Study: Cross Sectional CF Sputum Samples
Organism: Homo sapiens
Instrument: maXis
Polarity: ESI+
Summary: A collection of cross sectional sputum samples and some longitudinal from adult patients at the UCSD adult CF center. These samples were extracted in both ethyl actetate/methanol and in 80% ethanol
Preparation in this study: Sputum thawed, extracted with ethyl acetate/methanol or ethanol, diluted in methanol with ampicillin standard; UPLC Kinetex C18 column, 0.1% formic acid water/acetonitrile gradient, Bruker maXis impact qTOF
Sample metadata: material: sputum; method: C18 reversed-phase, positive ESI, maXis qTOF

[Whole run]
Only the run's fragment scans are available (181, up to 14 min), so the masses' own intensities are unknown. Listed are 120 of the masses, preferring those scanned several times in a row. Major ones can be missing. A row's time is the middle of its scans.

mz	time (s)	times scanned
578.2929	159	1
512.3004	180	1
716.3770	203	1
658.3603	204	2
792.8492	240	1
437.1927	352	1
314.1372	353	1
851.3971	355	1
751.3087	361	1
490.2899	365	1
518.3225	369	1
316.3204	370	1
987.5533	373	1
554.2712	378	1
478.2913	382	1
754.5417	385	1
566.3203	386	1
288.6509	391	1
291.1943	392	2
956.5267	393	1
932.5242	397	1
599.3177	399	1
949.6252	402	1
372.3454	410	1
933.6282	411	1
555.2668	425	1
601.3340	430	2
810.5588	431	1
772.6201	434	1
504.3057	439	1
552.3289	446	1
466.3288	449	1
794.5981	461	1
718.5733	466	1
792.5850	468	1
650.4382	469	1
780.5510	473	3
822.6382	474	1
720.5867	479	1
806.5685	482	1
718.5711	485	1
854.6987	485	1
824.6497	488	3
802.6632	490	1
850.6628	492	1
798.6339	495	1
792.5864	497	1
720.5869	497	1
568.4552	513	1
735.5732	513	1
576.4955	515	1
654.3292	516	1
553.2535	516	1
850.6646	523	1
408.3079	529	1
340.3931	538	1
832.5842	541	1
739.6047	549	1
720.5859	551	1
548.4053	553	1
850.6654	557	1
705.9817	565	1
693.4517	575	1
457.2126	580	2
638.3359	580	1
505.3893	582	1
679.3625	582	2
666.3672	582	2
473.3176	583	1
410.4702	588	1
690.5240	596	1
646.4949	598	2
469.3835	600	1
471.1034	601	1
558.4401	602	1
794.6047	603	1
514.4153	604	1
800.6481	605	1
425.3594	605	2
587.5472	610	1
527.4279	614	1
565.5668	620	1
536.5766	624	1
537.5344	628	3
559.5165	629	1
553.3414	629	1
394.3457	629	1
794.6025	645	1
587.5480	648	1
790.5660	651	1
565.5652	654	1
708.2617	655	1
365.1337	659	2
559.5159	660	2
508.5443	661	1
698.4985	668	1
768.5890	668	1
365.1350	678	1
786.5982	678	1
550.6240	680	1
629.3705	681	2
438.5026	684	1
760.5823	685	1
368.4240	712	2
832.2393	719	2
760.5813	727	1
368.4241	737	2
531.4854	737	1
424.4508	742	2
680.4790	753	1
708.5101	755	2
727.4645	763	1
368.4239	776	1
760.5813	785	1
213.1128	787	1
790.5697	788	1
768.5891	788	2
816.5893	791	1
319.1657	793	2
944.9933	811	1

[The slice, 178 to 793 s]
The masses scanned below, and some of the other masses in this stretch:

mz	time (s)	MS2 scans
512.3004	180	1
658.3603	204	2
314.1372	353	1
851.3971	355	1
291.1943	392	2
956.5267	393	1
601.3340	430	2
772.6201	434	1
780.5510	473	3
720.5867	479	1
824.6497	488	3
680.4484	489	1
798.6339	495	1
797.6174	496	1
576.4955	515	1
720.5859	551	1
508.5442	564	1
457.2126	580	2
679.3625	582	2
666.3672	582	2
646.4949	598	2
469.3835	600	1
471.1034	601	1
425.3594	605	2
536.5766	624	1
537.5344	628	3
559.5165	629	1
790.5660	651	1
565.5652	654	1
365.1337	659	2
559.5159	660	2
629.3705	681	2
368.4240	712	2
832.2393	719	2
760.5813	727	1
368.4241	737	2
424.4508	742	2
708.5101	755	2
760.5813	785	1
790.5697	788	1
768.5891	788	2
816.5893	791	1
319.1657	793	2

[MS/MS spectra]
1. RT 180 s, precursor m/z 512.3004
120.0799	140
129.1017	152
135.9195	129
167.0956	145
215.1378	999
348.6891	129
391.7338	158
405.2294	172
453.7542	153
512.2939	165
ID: No formula scored well. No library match.

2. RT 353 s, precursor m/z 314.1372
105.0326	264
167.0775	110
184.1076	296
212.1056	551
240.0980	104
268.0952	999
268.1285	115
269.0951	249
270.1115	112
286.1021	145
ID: Tentatively Coumarin 314, CCOC(=O)c1cc2cc3c4c(c2oc1=O)CCCN4CCC3 (C18H19NO4, [M+H]+). (p = 0.62). Class: Coumarins and derivatives.
Possible structures for C18H19NO4 [M+H]+ (probability):
- Coumarin 314, CCOC(=O)c1cc2cc3c4c(c2oc1=O)CCCN4CCC3: 62%
- something else: 38%
Assigned peaks:
- 105.0326 C7H5O+
- 212.1056 C14H14NO+
- 268.0952 C16H14NO3+
- 270.1115 C16H16NO3+

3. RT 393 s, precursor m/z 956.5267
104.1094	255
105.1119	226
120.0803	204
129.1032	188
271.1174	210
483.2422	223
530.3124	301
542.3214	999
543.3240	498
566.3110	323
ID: By mass alone: 129.1032 C6H13N2O+, 120.0803 C8H10N+. Often a marker: 120.0803 (phenylalanine immonium); isomers are possible. No formula scored well. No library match.

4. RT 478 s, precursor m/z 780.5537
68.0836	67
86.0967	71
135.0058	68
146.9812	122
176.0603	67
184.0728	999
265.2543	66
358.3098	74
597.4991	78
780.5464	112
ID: Likely formula C44H78NO8P ([M+H]+, ion C44H79NO8P+). (p = 0.82). Class: Glycerophospholipids.
Assigned peaks:
- 86.0967 C5H12N+
- 265.2543 C18H33O+
- 358.3098 C24H40NO+
- 780.5464 C44H79NO8P+ precursor

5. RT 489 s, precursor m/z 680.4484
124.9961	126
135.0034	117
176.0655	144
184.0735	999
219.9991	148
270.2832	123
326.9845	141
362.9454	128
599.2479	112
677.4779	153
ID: Likely the lipid PS 28:0 (C34H66NO10P, [M+H]+). (p = 0.74).
Assigned peaks:
- 219.9991 C6H7NO6P+

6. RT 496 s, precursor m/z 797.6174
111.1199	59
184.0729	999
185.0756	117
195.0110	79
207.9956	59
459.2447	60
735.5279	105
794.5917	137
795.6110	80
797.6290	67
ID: Likely the lipid SM 40:4;O3 (C45H85N2O7P, [M+H]+). (p = 0.74)

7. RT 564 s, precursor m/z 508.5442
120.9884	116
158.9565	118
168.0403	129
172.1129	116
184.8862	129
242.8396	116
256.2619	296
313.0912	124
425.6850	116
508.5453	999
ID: Best ion formula, uncertain: C34H70NO+. Some main peaks are unassigned, so the spectrum may be mixed.

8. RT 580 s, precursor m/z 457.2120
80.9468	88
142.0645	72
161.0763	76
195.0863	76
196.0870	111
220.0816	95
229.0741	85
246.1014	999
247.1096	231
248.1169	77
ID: Tentatively Sudan Black B, CC1(C)Nc2cccc3c(N=Nc4ccc(N=Nc5ccccc5)c5ccccc45)ccc(c23)N1 (C29H24N6, [M+H]+). (p = 0.62). Class: Quinolines and derivatives.
Possible structures for C29H24N6 [M+H]+ (probability):
- Sudan Black B, CC1(C)Nc2cccc3c(N=Nc4ccc(N=Nc5ccccc5)c5ccccc45)ccc(c23)N1: 62%
- something else: 38%
Assigned peaks:
- 142.0645 C10H8N+
- 196.0870 C12H10N3+
- 246.1014 C16H12N3+
- 247.1096 C16H13N3+•
- 248.1169 C16H14N3+

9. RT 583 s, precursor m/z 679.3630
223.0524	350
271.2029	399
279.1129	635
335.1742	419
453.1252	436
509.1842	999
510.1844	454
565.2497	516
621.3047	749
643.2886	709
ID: Best ion formula, uncertain: C35H57N2O7P2+. This ion alone may not settle the call. (p = 0.54).
Assigned peaks:
- 223.0524 C11H12O3P+
- 271.2029 C14H27N2O3+
- 453.1252 C21H27O7P2+
- 509.1842 C25H35O7P2+
- 565.2497 C29H43O7P2+

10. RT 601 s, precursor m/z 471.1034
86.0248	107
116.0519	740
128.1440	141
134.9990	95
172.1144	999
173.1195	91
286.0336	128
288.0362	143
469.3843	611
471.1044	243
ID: By mass alone: 128.1440 C8H18N+, 86.0248 C3H4NO2+. No formula scored well. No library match.

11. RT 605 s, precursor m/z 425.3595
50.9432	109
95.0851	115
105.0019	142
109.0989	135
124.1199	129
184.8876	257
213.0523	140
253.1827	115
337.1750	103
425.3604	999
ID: By mass alone: 95.0851 C7H11+. No formula scored well. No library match.

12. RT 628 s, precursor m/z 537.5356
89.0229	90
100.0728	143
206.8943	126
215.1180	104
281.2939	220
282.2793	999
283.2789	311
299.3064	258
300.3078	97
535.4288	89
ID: Likely formula C34H68N2O2 ([M+H]+, ion C34H69N2O2+). (p = 0.74). Class: Fatty Acyls.
Possible structures for C34H68N2O2 [M+H]+ (probability):
- N-[2-(hexadecanoylamino)ethyl]hexadecanamide, CCCCCCCCCCCCCCCC(=O)NCCNC(=O)CCCCCCCCCCCCCCC: 38%
- 2-hexyl-N-[2-(2-hexyldecanoylamino)ethyl]decanamide, CCCCCCCCC(CCCCCC)C(=O)NCCNC(=O)C(CCCCCC)CCCCCCCC: 3%
- something else: 59%
Assigned peaks:
- 281.2939 C18H37N2+
- 282.2793 C18H36NO+
- 299.3064 C18H39N2O+

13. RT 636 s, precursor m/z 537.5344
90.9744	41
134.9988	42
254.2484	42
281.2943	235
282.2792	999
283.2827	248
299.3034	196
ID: [M+H]+ of C34H68N2O2; a weak lead is N-[2-(hexadecanoylamino)ethyl]hexadecanamide, CCCCCCCCCCCCCCCC(=O)NCCNC(=O)CCCCCCCCCCCCCCC or something close to it. (p = 0.68). Class: Fatty Acyls.
Assigned peaks:
- 254.2484 C16H32NO+
- 281.2943 C18H37N2+
- 282.2792 C18H36NO+

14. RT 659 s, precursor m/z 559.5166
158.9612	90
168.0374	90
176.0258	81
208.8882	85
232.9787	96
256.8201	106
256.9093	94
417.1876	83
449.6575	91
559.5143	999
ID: Best ion formula, uncertain: C34H68N2NaO2+. This ion alone may not settle the call.

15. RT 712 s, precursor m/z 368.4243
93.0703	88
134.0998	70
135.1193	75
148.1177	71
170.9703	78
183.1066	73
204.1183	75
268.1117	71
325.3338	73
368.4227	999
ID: Best ion formula, uncertain: C25H54N+.

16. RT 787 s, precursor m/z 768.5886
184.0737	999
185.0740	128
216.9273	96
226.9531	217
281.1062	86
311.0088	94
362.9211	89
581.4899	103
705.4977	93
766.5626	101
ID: Level 3: PC O-36:4 | C44H82NO7P | [M+H]+.
Assigned peaks:
- 581.4899 C32H70O6P+

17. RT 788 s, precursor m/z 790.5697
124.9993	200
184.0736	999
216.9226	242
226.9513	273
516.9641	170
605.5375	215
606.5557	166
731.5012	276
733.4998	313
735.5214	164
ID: Comes out with scan 16, and together they fit one molecule, C44H82NO7P, as [M+H]+ there and [M+Na]+ here. That would make the ion C44H82NNaO7P+.

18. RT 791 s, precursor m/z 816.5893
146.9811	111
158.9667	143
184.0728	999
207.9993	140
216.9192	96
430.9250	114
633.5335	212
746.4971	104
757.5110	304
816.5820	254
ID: Likely the lipid PC O-40:8 (C48H82NO7P, [M+H]+). (p = 0.73).
Assigned peaks:
- 207.9993 C5H7NO6P+
- 633.5335 C40H74O3P+
- 757.5110 C45H74O7P+
- 816.5820 C48H83NO7P+ precursor

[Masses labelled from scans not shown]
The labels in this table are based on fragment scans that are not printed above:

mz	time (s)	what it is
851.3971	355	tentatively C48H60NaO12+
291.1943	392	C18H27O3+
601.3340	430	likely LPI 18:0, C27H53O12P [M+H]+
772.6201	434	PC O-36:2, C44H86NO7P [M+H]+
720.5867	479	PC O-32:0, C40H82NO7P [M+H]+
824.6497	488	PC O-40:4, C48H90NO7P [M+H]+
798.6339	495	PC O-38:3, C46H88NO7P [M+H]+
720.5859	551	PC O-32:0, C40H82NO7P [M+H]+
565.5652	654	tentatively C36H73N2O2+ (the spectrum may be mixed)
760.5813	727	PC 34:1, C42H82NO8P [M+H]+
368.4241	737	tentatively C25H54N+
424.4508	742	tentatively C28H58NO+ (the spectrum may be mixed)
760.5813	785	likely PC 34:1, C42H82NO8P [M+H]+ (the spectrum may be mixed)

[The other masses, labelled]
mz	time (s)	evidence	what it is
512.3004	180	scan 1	not assigned
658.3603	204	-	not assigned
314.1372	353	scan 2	tentatively Coumarin 314, C18H19NO4 [M+H]+, usually a lab contaminant
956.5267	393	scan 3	not assigned
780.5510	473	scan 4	probably C44H78NO8P [M+H]+
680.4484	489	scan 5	likely PS 28:0, C34H66NO10P [M+H]+
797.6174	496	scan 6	likely SM 40:4;O3, C45H85N2O7P [M+H]+
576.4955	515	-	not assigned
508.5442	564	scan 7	tentatively C34H70NO+ (the spectrum may be mixed)
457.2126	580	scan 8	tentatively Sudan Black B, C29H24N6 [M+H]+, usually a lab contaminant
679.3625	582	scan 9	tentatively C35H57N2O7P2+
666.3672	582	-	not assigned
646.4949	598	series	likely a PEG-type polymer or detergent, one of a series 44.026 Da apart in neutral mass
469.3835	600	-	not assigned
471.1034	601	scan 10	not assigned
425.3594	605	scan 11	not assigned
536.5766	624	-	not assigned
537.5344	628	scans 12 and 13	tentatively N-[2-(hexadecanoylamino)ethyl]hexadecanamide or an isomer, C34H68N2O2 [M+H]+, usually a lab contaminant
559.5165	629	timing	probably [M+Na]+ of the molecule that gives 537.5344 (tentatively N-[2-(hexadecanoylamino)ethyl]hexadecanamide or an isomer), usually a lab contaminant
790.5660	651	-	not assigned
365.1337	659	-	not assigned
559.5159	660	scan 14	tentatively C34H68N2NaO2+
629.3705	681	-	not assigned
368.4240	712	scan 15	tentatively C25H54N+
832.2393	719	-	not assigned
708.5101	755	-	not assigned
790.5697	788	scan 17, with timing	probably [M+Na]+ of the molecule that gives 768.5891 (PC O-36:4)
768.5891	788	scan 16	PC O-36:4, C44H82NO7P [M+H]+
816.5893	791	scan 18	likely PC O-40:8, C48H82NO7P [M+H]+
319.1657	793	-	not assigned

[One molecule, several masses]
- At 628 s, 2 masses probably come from one molecule, tentatively N-[2-(hexadecanoylamino)ethyl]hexadecanamide or an isomer (C34H68N2O2), usually a lab contaminant: 537.5344 [M+H]+ and 559.5165 [M+Na]+.
- At 788 s, 2 masses probably come from one molecule, PC O-36:4 (C44H82NO7P): 768.5891 [M+H]+ and 790.5697 [M+Na]+.